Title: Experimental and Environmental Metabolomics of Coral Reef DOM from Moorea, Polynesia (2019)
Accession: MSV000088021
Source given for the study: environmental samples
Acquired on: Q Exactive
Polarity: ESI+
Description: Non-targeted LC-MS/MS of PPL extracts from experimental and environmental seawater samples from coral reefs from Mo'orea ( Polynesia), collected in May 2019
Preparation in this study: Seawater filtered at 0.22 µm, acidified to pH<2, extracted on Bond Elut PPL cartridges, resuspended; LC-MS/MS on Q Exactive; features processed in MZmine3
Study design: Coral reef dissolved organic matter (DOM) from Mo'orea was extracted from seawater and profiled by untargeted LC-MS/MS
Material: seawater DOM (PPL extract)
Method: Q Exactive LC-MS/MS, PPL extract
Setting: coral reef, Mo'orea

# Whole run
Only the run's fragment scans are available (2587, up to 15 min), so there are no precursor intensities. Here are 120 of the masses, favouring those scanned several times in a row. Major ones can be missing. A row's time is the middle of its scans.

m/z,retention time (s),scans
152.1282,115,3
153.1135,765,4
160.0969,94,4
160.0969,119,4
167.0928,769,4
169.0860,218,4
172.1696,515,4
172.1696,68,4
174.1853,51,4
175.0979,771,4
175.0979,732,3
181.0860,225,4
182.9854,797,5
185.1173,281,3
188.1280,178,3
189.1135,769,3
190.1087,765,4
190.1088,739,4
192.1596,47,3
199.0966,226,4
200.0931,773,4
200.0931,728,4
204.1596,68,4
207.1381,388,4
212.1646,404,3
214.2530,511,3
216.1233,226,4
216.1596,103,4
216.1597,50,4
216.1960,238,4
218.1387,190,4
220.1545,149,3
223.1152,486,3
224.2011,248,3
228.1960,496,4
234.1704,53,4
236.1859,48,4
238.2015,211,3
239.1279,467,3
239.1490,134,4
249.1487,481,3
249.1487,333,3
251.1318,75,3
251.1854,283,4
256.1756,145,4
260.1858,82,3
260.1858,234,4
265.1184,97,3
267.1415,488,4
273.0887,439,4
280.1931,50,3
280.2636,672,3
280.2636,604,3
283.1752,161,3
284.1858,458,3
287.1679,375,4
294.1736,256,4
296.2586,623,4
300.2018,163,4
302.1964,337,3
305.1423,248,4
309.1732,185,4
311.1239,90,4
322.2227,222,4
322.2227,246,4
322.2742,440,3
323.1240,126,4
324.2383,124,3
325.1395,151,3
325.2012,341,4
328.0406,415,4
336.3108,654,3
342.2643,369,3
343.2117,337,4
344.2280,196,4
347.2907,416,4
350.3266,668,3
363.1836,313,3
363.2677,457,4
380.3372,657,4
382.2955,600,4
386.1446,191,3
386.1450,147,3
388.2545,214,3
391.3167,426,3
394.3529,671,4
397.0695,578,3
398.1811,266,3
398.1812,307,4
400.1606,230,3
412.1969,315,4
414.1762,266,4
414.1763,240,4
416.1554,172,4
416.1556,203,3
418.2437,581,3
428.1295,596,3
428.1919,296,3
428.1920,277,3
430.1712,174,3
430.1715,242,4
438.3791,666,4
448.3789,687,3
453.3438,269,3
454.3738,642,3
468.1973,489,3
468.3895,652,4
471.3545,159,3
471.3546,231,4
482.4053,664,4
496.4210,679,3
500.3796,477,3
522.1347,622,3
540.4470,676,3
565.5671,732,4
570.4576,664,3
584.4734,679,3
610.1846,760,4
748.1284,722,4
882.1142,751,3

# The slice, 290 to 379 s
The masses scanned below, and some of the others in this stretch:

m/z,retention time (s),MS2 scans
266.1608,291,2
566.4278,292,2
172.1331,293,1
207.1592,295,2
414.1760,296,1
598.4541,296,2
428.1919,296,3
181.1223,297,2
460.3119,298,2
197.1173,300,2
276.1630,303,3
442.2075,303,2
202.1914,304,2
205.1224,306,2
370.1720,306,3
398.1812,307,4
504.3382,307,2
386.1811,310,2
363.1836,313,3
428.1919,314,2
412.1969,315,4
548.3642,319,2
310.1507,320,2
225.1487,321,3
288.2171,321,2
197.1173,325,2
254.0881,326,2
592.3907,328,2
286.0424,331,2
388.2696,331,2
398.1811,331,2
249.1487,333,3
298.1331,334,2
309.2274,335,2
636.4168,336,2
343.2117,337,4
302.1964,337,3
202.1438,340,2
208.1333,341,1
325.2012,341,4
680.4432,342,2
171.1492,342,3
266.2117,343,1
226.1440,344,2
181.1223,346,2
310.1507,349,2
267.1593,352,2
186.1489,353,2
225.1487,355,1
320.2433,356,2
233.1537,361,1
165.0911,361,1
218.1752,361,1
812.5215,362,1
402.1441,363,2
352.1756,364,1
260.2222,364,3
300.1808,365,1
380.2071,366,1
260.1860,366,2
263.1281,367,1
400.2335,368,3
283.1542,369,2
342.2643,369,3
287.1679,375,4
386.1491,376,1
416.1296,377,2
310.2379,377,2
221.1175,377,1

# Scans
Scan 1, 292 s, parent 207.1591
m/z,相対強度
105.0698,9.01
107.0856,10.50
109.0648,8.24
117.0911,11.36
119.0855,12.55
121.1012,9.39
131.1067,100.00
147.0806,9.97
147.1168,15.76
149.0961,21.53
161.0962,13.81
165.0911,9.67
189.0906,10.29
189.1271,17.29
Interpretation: Likely formula C10H22O4 ([M+H]+, ion C10H23O4+). Likely class: Organooxygen compounds.
Peaks:
  m/z 105.0698 C8H9+
  m/z 107.0856 C8H11+
  m/z 109.0648 C7H9O+
  m/z 117.0911 C6H13O2+ loss of C4H10O2
  m/z 119.0855 C9H11+
  m/z 121.1012 C9H13+
  m/z 131.1067 C7H15O2+ loss of C3H8O2

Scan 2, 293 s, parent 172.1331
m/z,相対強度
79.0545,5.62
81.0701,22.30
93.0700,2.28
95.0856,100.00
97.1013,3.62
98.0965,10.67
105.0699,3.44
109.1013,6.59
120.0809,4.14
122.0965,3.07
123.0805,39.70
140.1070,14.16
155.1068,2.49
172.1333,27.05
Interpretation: The ion is C9H18NO2+.
Peaks:
  m/z 79.0545 C6H7+
  m/z 81.0701 C6H9+ loss of C3H9NO2
  m/z 95.0856 C7H11+ loss of C2H7NO2
  m/z 98.0965 C6H12N+ loss of C3H6O2
  m/z 109.1013 C8H13+ loss of CH5NO2
  m/z 120.0809 C8H10N+
  m/z 123.0805 C8H11O+
  m/z 140.1070 C8H14NO+ loss of CH4O
  m/z 172.1333 C9H18NO2+ precursor

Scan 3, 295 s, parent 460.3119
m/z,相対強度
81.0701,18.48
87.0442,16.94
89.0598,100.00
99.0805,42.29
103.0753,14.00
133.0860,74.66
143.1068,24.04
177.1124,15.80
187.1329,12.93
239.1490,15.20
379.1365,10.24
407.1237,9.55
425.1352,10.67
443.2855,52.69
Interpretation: Likely formula C20H42O10 ([M+NH4]+, ion C20H46NO10+).
Peaks:
  m/z 81.0701 C6H9+
  m/z 87.0442 C4H7O2+
  m/z 89.0598 C4H9O2+
  m/z 99.0805 C6H11O+
  m/z 103.0753 C5H11O2+
  m/z 133.0860 C6H13O3+
  m/z 143.1068 C8H15O2+
  m/z 177.1124 C8H17O4+
  m/z 187.1329 C10H19O3+
  m/z 239.1490 C10H23O6+
  m/z 443.2855 C20H43O10+ loss of NH3

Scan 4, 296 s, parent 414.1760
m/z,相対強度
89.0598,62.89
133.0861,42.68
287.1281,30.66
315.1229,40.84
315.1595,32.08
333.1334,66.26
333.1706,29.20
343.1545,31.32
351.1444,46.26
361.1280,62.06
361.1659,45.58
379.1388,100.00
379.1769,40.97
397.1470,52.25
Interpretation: Likely formula C19H24O9 ([M+NH4]+, ion C19H28NO9+).
Peaks:
  m/z 89.0598 C4H9O2+
  m/z 133.0861 C6H13O3+
  m/z 287.1281 C17H19O4+
  m/z 315.1229 C18H19O5+
  m/z 333.1334 C18H21O6+
  m/z 351.1444 C18H23O7+ loss of CH5NO2
  m/z 361.1280 C19H21O7+ loss of 2 H2O + NH3
  m/z 379.1388 C19H23O8+ loss of H2O + NH3

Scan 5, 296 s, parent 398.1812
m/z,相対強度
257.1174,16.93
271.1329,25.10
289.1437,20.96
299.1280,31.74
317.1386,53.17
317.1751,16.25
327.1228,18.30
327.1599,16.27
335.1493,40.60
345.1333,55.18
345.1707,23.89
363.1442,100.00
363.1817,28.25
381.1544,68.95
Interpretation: Likely formula C19H24O8 ([M+NH4]+, ion C19H28NO8+).
Peaks:
  m/z 257.1174 C16H17O3+
  m/z 271.1329 C17H19O3+
  m/z 289.1437 C17H21O4+
  m/z 299.1280 C18H19O4+
  m/z 317.1386 C18H21O5+
  m/z 327.1228 C19H19O5+
  m/z 335.1493 C18H23O6+ loss of CH5NO2
  m/z 345.1333 C19H21O6+ loss of 2 H2O + NH3
  m/z 363.1442 C19H23O7+ loss of H2O + NH3
  m/z 381.1544 C19H25O8+ loss of NH3

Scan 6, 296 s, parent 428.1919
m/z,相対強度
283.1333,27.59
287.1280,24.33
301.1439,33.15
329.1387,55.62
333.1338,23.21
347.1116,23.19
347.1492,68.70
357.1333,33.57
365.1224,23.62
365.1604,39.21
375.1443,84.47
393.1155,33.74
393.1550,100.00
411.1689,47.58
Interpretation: Likely formula C20H26O9 ([M+NH4]+, ion C20H30NO9+).
Peaks:
  m/z 283.1333 C18H19O3+
  m/z 287.1280 C17H19O4+
  m/z 301.1439 C18H21O4+
  m/z 329.1387 C19H21O5+
  m/z 333.1338 C18H21O6+
  m/z 347.1492 C19H23O6+
  m/z 357.1333 C20H21O6+
  m/z 365.1224 C18H21O8+
  m/z 365.1604 C19H25O7+ loss of CH5NO2
  m/z 375.1443 C20H23O7+ loss of 2 H2O + NH3
  m/z 393.1550 C20H25O8+ loss of H2O + NH3

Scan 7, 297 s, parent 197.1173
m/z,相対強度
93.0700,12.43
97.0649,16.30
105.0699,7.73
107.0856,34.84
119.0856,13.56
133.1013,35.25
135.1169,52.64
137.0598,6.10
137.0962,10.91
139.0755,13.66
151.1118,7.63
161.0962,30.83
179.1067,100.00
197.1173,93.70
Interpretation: Level 2: Loliolide | C11H16O3 | [M+H]+ | CC1(C)CC(O)CC2(C)OC(=O)C=C12. Compound class: Organoheterocyclic compounds > Benzofurans.
Peaks:
  m/z 93.0700 C7H9+
  m/z 105.0699 C8H9+ loss of C3H8O3
  m/z 107.0856 C8H11+ loss of C3H6O3
  m/z 119.0856 C9H11+ loss of C2H6O3
  m/z 133.1013 C10H13+ loss of CH2O2 + H2O
  m/z 135.1169 C10H15+ loss of CH2O3
  m/z 137.0598 C8H9O2+ loss of C3H8O
  m/z 137.0962 C9H13O+ loss of C2H4O2
  m/z 151.1118 C10H15O+ loss of CH2O2
  m/z 161.0962 C11H13O+ loss of 2 H2O
  m/z 179.1067 C11H15O2+ loss of H2O
  m/z 197.1173 C11H17O3+ precursor

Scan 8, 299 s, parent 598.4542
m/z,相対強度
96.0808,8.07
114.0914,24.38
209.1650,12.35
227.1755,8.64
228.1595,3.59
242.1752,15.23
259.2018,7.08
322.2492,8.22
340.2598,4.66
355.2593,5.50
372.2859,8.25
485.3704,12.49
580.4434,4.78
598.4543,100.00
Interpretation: Likely formula C31H59N5O6 ([M+H]+, ion C31H60N5O6+).
Structure candidates for C31H59N5O6 [M+H]+, most likely first:
  COC(=O)CCCCCNC(=O)CCCCCNC(=O)CCCCCNC(=O)CCCCCNC(=O)CCCCCN (in silico), p=18%
  not listed, p=82%
Peaks:
  m/z 96.0808 C6H10N+
  m/z 114.0914 C6H12NO+
  m/z 209.1650 C12H21N2O+
  m/z 227.1755 C12H23N2O2+
  m/z 228.1595 C12H22NO3+
  m/z 242.1752 C13H24NO3+
  m/z 259.2018 C13H27N2O3+
  m/z 322.2492 C18H32N3O2+
  m/z 340.2598 C18H34N3O3+
  m/z 355.2593 C19H35N2O4+
  m/z 372.2859 C19H38N3O4+
  m/z 485.3704 C25H49N4O5+
  m/z 580.4434 C31H58N5O5+ loss of H2O
  m/z 598.4543 C31H60N5O6+ precursor

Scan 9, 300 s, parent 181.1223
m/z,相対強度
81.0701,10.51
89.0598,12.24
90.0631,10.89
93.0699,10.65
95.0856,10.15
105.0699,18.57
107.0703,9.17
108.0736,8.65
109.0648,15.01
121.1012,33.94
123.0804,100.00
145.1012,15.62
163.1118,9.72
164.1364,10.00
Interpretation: The ion is C11H17O2+.
Peaks:
  m/z 81.0701 C6H9+
  m/z 93.0699 C7H9+ loss of C4H8O2
  m/z 95.0856 C7H11+ loss of C4H6O2
  m/z 105.0699 C8H9+ loss of C3H8O2
  m/z 109.0648 C7H9O+ loss of C4H8O
  m/z 121.1012 C9H13+ loss of C2H4O2
  m/z 123.0804 C8H11O+ loss of C3H6O
  m/z 145.1012 C11H13+ loss of 2 H2O
  m/z 163.1118 C11H15O+ loss of H2O

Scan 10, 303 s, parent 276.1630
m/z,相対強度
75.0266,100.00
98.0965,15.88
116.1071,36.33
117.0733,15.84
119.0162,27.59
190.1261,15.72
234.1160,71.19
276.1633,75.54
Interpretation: Formula C13H25NO3S ([M+H]+), rings plus double bonds: 2. No structure assigned.
Peaks:
  m/z 75.0266 C3H7S+
  m/z 98.0965 C6H12N+
  m/z 116.1071 C6H14NO+
  m/z 117.0733 C6H13S+
  m/z 119.0162 C4H7O2S+
  m/z 190.1261 C9H20NOS+ loss of C4H6O2
  m/z 234.1160 C10H20NO3S+ loss of C3H6
  m/z 276.1633 C13H26NO3S+ precursor

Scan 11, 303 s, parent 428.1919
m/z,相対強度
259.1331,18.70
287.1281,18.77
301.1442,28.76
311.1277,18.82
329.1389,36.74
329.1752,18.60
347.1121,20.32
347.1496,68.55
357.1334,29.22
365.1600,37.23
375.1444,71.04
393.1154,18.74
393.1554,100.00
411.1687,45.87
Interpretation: Likely formula C20H26O9 ([M+NH4]+, ion C20H30NO9+).
Peaks:
  m/z 259.1331 C16H19O3+
  m/z 287.1281 C17H19O4+
  m/z 301.1442 C18H21O4+
  m/z 311.1277 C19H19O4+
  m/z 329.1389 C19H21O5+
  m/z 347.1121 C18H19O7+
  m/z 347.1496 C19H23O6+
  m/z 357.1334 C20H21O6+
  m/z 365.1600 C19H25O7+ loss of CH5NO2
  m/z 375.1444 C20H23O7+ loss of 2 H2O + NH3
  m/z 393.1554 C20H25O8+ loss of H2O + NH3

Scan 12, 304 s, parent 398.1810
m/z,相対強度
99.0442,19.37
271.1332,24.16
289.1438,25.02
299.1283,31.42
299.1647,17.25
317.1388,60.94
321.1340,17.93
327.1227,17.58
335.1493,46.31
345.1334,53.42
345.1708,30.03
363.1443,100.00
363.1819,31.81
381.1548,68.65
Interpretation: Likely formula C19H24O8 ([M+NH4]+, ion C19H28NO8+).
Peaks:
  m/z 99.0442 C5H7O2+
  m/z 271.1332 C17H19O3+
  m/z 289.1438 C17H21O4+
  m/z 299.1283 C18H19O4+
  m/z 317.1388 C18H21O5+
  m/z 321.1340 C17H21O6+ loss of C2H7NO2
  m/z 327.1227 C19H19O5+
  m/z 335.1493 C18H23O6+ loss of CH5NO2
  m/z 345.1334 C19H21O6+ loss of 2 H2O + NH3
  m/z 363.1443 C19H23O7+ loss of H2O + NH3
  m/z 381.1548 C19H25O8+ loss of NH3

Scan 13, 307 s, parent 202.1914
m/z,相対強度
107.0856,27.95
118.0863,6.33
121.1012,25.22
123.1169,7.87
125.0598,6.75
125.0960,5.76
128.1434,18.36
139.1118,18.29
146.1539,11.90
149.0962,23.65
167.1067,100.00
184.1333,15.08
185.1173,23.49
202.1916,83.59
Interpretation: By mass alone: 146.1539 C8H20NO+, 128.1434 C8H18N+. No confident formula. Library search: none.

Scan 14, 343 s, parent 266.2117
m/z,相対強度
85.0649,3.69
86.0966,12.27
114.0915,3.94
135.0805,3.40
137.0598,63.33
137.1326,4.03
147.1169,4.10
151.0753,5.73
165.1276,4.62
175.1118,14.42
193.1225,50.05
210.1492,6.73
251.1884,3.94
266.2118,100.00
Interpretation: Likely formula C16H27NO2 ([M+H]+, ion C16H28NO2+).
Peaks:
  m/z 85.0649 C5H9O+
  m/z 86.0966 C5H12N+
  m/z 114.0915 C6H12NO+
  m/z 135.0805 C9H11O+
  m/z 137.0598 C8H9O2+
  m/z 137.1326 C10H17+
  m/z 147.1169 C11H15+
  m/z 151.0753 C9H11O2+
  m/z 165.1276 C11H17O+
  m/z 193.1225 C12H17O2+ loss of C4H11N
  m/z 210.1492 C12H20NO2+ loss of C4H8
  m/z 266.2118 C16H28NO2+ precursor

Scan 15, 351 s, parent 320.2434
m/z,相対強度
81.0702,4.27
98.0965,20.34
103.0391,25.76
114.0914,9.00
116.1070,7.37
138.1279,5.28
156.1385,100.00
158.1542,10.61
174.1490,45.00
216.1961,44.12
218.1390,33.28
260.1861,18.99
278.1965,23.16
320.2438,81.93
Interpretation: Likely formula C16H33NO5 ([M+H]+, ion C16H34NO5+).
Peaks:
  m/z 81.0702 C6H9+
  m/z 98.0965 C6H12N+
  m/z 103.0391 C4H7O3+
  m/z 114.0914 C6H12NO+
  m/z 116.1070 C6H14NO+
  m/z 138.1279 C9H16N+
  m/z 156.1385 C9H18NO+
  m/z 158.1542 C9H20NO+
  m/z 174.1490 C9H20NO2+
  m/z 216.1961 C12H26NO2+
  m/z 218.1390 C10H20NO4+
  m/z 260.1861 C13H26NO4+ loss of C3H8O
  m/z 278.1965 C13H28NO5+ loss of C3H6
  m/z 320.2438 C16H34NO5+ precursor

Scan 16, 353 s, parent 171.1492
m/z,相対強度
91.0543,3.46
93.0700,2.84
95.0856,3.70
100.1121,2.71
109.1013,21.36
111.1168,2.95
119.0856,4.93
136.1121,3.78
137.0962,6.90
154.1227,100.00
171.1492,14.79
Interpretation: Likely formula C9H18N2O ([M+H]+, ion C9H19N2O+).
Structure candidates for C9H18N2O [M+H]+, most likely first:
  2-[1-(aminomethyl)cyclohexyl]acetamide, NCC1(CC(N)=O)CCCCC1, p=18%
  7-(3-aminopropyl)azepan-2-one, NCCCC1CCCCC(=O)N1, p=3%
  not listed, p=79%
Peaks:
  m/z 109.1013 C8H13+ loss of CH6N2O
  m/z 154.1227 C9H16NO+ loss of NH3
  m/z 171.1492 C9H19N2O+ precursor

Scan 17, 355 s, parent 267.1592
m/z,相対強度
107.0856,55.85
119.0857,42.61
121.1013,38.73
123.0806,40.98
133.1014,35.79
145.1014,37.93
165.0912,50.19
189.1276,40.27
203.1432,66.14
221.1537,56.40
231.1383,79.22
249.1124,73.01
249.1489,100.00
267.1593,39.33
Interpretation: The ion is C15H23O4+.
Structure candidates, most likely first:
  Dihydroartemisinin, CC1CCC2C(C)C(O)OC3OC4(C)CCC1C32OO4 as [M+H-H2O]+, p=5%
  CC1=COC2OC3(C)CCC4C(C)CCC1C24OO3 as [M+H]+, p=5%
  not listed, p=90%
Peaks:
  m/z 107.0856 C8H11+
  m/z 119.0857 C9H11+
  m/z 121.1013 C9H13+
  m/z 123.0806 C8H11O+
  m/z 133.1014 C10H13+
  m/z 145.1014 C11H13+
  m/z 165.0912 C10H13O2+
  m/z 189.1276 C13H17O+ loss of C2H6O3
  m/z 203.1432 C14H19O+ loss of CH2O2 + H2O
  m/z 221.1537 C14H21O2+ loss of CH2O2
  m/z 231.1383 C15H19O2+ loss of 2 H2O
  m/z 249.1489 C15H21O3+ loss of H2O
  m/z 267.1593 C15H23O4+ precursor

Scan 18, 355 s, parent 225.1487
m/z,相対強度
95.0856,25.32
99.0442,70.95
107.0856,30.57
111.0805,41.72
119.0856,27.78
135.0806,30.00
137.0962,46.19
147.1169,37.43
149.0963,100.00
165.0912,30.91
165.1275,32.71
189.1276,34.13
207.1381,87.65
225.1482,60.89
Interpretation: Likely formula C13H20O3 ([M+H]+, ion C13H21O3+).
Peaks:
  m/z 95.0856 C7H11+
  m/z 99.0442 C5H7O2+
  m/z 107.0856 C8H11+
  m/z 111.0805 C7H11O+
  m/z 119.0856 C9H11+
  m/z 135.0806 C9H11O+ loss of C4H10O2
  m/z 137.0962 C9H13O+ loss of C4H8O2
  m/z 147.1169 C11H15+ loss of C2H6O3
  m/z 149.0963 C10H13O+ loss of C3H8O2
  m/z 165.0912 C10H13O2+ loss of C3H8O
  m/z 165.1275 C11H17O+ loss of C2H4O2
  m/z 189.1276 C13H17O+ loss of 2 H2O
  m/z 207.1381 C13H19O2+ loss of H2O
  m/z 225.1482 C13H21O3+ precursor

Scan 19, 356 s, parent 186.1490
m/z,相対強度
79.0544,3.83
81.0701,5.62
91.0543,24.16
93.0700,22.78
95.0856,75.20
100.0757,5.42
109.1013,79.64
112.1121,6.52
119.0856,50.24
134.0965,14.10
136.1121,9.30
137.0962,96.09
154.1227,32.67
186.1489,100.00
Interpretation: The ion is C10H20NO2+.
Peaks:
  m/z 81.0701 C6H9+
  m/z 91.0543 C7H7+
  m/z 93.0700 C7H9+
  m/z 95.0856 C7H11+ loss of C3H9NO2
  m/z 100.0757 C5H10NO+ loss of C5H10O
  m/z 109.1013 C8H13+ loss of C2H7NO2
  m/z 112.1121 C7H14N+ loss of C3H6O2
  m/z 119.0856 C9H11+
  m/z 134.0965 C9H12N+
  m/z 136.1121 C9H14N+
  m/z 137.0962 C9H13O+
  m/z 154.1227 C9H16NO+ loss of CH4O
  m/z 186.1489 C10H20NO2+ precursor

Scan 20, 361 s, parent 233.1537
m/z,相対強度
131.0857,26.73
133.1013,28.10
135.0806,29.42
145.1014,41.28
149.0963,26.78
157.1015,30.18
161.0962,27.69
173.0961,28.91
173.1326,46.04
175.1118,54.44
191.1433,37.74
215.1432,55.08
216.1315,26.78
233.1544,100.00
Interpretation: The ion is C15H21O2+.
Peaks:
  m/z 131.0857 C10H11+
  m/z 133.1013 C10H13+
  m/z 135.0806 C9H11O+ loss of C6H10O
  m/z 145.1014 C11H13+ loss of C4H8O2
  m/z 149.0963 C10H13O+ loss of C5H8O
  m/z 157.1015 C12H13+ loss of C3H8O2
  m/z 161.0962 C11H13O+ loss of C4H8O
  m/z 173.0961 C12H13O+ loss of C3H8O
  m/z 173.1326 C13H17+ loss of C2H4O2
  m/z 175.1118 C12H15O+ loss of C3H6O
  m/z 191.1433 C13H19O+ loss of C2H2O
  m/z 215.1432 C15H19O+ loss of H2O
  m/z 233.1544 C15H21O2+ precursor

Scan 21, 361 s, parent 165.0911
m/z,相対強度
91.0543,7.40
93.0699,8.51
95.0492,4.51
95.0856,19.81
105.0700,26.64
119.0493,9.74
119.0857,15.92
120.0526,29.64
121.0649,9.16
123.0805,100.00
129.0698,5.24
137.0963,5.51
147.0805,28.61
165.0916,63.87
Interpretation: The ion is C10H13O2+.
Peaks:
  m/z 91.0543 C7H7+ loss of C3H6O2
  m/z 93.0699 C7H9+ loss of C3H4O2
  m/z 95.0492 C6H7O+ loss of C4H6O
  m/z 95.0856 C7H11+ loss of C3H2O2
  m/z 105.0700 C8H9+ loss of C2H4O2
  m/z 119.0493 C8H7O+ loss of C2H6O
  m/z 119.0857 C9H11+ loss of CH2O2
  m/z 121.0649 C8H9O+ loss of C2H4O
  m/z 123.0805 C8H11O+ loss of C2H2O
  m/z 129.0698 C10H9+ loss of 2 H2O
  m/z 137.0963 C9H13O+ loss of CO
  m/z 147.0805 C10H11O+ loss of H2O
  m/z 165.0916 C10H13O2+ precursor

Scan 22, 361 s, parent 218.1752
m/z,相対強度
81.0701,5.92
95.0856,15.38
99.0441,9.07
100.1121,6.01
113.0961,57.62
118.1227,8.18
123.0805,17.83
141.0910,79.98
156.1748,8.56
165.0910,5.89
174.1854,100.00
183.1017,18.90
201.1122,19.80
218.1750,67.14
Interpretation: The ion is C11H24NO3+.
Peaks:
  m/z 81.0701 C6H9+
  m/z 95.0856 C7H11+
  m/z 99.0441 C5H7O2+
  m/z 113.0961 C7H13O+
  m/z 123.0805 C8H11O+
  m/z 141.0910 C8H13O2+
  m/z 156.1748 C10H22N+ loss of CH2O3
  m/z 174.1854 C10H24NO+ loss of CO2
  m/z 218.1750 C11H24NO3+ precursor

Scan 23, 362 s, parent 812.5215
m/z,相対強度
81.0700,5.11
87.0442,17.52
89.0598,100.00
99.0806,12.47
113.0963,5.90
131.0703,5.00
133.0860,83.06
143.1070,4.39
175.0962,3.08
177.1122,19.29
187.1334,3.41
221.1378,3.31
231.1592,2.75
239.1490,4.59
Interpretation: Likely formula C36H74O18 ([M+NH4]+, ion C36H78NO18+). Likely class: Organooxygen compounds.
Peaks:
  m/z 81.0700 C6H9+
  m/z 87.0442 C4H7O2+
  m/z 89.0598 C4H9O2+
  m/z 99.0806 C6H11O+
  m/z 113.0963 C7H13O+
  m/z 131.0703 C6H11O3+
  m/z 133.0860 C6H13O3+
  m/z 143.1070 C8H15O2+
  m/z 177.1122 C8H17O4+
  m/z 239.1490 C10H23O6+

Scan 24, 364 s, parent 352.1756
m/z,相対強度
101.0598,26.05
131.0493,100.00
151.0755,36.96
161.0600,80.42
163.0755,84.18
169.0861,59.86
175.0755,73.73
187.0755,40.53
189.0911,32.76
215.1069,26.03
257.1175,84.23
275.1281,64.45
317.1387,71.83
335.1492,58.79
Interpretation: The ion is C18H26NO6+.
Peaks:
  m/z 101.0598 C5H9O2+
  m/z 131.0493 C9H7O+
  m/z 151.0755 C9H11O2+
  m/z 161.0600 C10H9O2+
  m/z 163.0755 C10H11O2+
  m/z 169.0861 C9H13O3+
  m/z 175.0755 C11H11O2+
  m/z 187.0755 C12H11O2+
  m/z 189.0911 C12H13O2+
  m/z 215.1069 C14H15O2+
  m/z 257.1175 C16H17O3+
  m/z 275.1281 C16H19O4+ loss of C2H7NO2
  m/z 317.1387 C18H21O5+ loss of H2O + NH3
  m/z 335.1492 C18H23O6+ loss of NH3

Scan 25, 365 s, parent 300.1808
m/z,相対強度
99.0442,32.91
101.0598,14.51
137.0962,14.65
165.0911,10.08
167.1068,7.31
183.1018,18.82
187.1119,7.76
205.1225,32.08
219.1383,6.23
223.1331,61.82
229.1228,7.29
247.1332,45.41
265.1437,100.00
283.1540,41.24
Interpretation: Likely formula C15H22O5 ([M+NH4]+, ion C15H26NO5+).
Structure candidates for C15H22O5 [M+NH4]+, most likely first:
  2,5,8,11,14-Pentadecanepentone, CC(=O)CCC(=O)CCC(=O)CCC(=O)CCC(C)=O, p=13%
  not listed, p=87%
Peaks:
  m/z 99.0442 C5H7O2+
  m/z 101.0598 C5H9O2+
  m/z 137.0962 C9H13O+
  m/z 165.0911 C10H13O2+
  m/z 167.1068 C10H15O2+
  m/z 183.1018 C10H15O3+
  m/z 187.1119 C13H15O+
  m/z 205.1225 C13H17O2+
  m/z 219.1383 C14H19O2+
  m/z 223.1331 C13H19O3+ loss of C2H7NO2
  m/z 229.1228 C15H17O2+
  m/z 247.1332 C15H19O3+ loss of 2 H2O + NH3
  m/z 265.1437 C15H21O4+ loss of H2O + NH3
  m/z 283.1540 C15H23O5+ loss of NH3

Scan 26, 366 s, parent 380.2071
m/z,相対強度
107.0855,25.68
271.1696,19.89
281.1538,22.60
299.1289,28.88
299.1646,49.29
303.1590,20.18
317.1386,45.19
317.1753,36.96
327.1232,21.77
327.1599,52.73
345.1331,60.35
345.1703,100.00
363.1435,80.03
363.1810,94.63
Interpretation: Likely formula C20H26O6 ([M+NH4]+, ion C20H30NO6+).
Peaks:
  m/z 107.0855 C8H11+
  m/z 271.1696 C18H23O2+
  m/z 281.1538 C19H21O2+
  m/z 299.1289 C18H19O4+
  m/z 299.1646 C19H23O3+
  m/z 303.1590 C18H23O4+ loss of C2H7NO2
  m/z 317.1386 C18H21O5+
  m/z 317.1753 C19H25O4+ loss of CH5NO2
  m/z 327.1599 C20H23O4+ loss of 2 H2O + NH3
  m/z 345.1703 C20H25O5+ loss of H2O + NH3
  m/z 363.1810 C20H27O6+ loss of NH3

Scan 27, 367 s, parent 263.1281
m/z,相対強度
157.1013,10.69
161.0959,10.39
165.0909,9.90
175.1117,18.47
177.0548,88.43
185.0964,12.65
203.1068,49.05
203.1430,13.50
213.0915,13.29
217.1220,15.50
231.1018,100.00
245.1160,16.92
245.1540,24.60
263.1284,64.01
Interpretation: The ion is C15H19O4+.
Peaks:
  m/z 157.1013 C12H13+
  m/z 161.0959 C11H13O+
  m/z 165.0909 C10H13O2+ loss of C5H6O2
  m/z 175.1117 C12H15O+ loss of C3H4O3
  m/z 177.0548 C10H9O3+ loss of C5H10O
  m/z 185.0964 C13H13O+ loss of C2H6O3
  m/z 203.1068 C13H15O2+ loss of C2H4O2
  m/z 213.0915 C14H13O2+
  m/z 217.1220 C14H17O2+ loss of CH2O2
  m/z 231.1018 C14H15O3+ loss of CH4O
  m/z 263.1284 C15H19O4+ precursor

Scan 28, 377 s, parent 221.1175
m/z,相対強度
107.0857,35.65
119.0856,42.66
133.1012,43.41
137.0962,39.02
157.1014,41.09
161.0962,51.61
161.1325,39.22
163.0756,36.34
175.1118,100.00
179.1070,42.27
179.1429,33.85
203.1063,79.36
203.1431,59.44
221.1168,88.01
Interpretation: Likely formula C13H16O3 ([M+H]+, ion C13H17O3+).
Peaks:
  m/z 107.0857 C8H11+
  m/z 119.0856 C9H11+
  m/z 133.1012 C10H13+ loss of C3H4O3
  m/z 137.0962 C9H13O+ loss of C4H4O2
  m/z 157.1014 C12H13+ loss of CH2O2 + H2O
  m/z 161.0962 C11H13O+ loss of C2H4O2
  m/z 163.0756 C10H11O2+ loss of C3H6O
  m/z 175.1118 C12H15O+ loss of CH2O2
  m/z 179.1070 C11H15O2+ loss of C2H2O
  m/z 203.1063 C13H15O2+ loss of H2O
  m/z 221.1168 C13H17O3+ precursor

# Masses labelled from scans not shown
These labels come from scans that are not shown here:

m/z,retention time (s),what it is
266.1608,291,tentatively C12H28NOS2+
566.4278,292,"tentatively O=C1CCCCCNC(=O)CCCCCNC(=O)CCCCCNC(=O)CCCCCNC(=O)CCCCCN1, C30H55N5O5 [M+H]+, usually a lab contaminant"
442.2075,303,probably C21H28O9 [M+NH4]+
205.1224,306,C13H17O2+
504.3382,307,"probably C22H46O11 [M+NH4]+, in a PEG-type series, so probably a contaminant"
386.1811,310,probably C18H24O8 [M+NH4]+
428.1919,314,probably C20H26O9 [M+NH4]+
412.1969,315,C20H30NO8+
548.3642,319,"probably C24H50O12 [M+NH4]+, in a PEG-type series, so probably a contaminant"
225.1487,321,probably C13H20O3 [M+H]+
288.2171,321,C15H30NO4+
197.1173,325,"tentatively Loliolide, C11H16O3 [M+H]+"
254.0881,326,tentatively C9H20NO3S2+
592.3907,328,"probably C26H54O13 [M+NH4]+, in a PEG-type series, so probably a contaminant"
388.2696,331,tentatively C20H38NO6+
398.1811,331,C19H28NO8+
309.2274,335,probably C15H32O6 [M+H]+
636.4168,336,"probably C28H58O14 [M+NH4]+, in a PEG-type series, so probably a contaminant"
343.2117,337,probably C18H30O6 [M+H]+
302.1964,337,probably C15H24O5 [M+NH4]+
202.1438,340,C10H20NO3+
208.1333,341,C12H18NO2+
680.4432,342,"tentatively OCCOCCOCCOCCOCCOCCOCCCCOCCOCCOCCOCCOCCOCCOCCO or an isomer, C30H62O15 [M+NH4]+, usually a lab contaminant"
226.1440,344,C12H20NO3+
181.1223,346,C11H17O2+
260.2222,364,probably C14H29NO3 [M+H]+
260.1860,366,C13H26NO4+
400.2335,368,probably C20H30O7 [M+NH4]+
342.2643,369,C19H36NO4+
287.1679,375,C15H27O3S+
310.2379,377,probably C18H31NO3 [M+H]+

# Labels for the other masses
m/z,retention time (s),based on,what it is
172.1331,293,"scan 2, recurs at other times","C9H18NO2+ (perhaps background, or a peak's tail)"
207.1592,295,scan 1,probably C10H22O4 [M+H]+
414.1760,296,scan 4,probably C19H24O9 [M+NH4]+
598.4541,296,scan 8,probably C31H59N5O6 [M+H]+
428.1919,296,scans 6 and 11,probably C20H26O9 [M+NH4]+
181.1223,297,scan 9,C11H17O2+
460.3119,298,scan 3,"probably C20H42O10 [M+NH4]+, in a PEG-type series, so probably a contaminant"
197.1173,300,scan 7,"putatively Loliolide, C11H16O3 [M+H]+"
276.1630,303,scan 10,probably C13H25NO3S [M+H]+
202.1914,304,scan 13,unknown
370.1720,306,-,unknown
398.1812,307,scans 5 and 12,probably C19H24O8 [M+NH4]+
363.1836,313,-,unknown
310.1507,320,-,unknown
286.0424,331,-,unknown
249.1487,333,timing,probably [M+H-2H2O]+ of the molecule that gives 302.1964 (C15H24O5)
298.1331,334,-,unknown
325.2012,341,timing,probably [M+H-H2O]+ of the molecule that gives 343.2117 (C18H30O6)
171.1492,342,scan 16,probably C9H18N2O [M+H]+
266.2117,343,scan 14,probably C16H27NO2 [M+H]+
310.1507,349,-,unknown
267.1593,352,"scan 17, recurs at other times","C15H23O4+ (perhaps background, or a peak's tail)"
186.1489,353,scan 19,C10H20NO2+
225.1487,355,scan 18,probably C13H20O3 [M+H]+
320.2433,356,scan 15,probably C16H33NO5 [M+H]+
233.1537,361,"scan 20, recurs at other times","C15H21O2+ (perhaps background, or a peak's tail)"
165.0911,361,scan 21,C10H13O2+
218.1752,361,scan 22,C11H24NO3+
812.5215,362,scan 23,"probably C36H74O18 [M+NH4]+, in a PEG-type series, so probably a contaminant"
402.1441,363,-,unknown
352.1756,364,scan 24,C18H26NO6+
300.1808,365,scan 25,probably C15H22O5 [M+NH4]+
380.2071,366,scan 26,probably C20H26O6 [M+NH4]+
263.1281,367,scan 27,C15H19O4+
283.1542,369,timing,probably [M+H]+ of the molecule that gives 300.1808 (C15H22O5)
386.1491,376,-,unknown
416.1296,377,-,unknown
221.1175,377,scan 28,probably C13H16O3 [M+H]+

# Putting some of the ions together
- At 337 s, 2 masses probably come from one molecule, C18H30O6: 343.2117 [M+H]+ and 325.2012 [M+H-H2O]+.
- At 337 s, 2 masses probably come from one molecule, C15H24O5: 302.1964 [M+NH4]+ and 249.1487 [M+H-2H2O]+.
- At 365 s, 2 masses probably come from one molecule, C15H22O5: 300.1808 [M+NH4]+ and 283.1542 [M+H]+.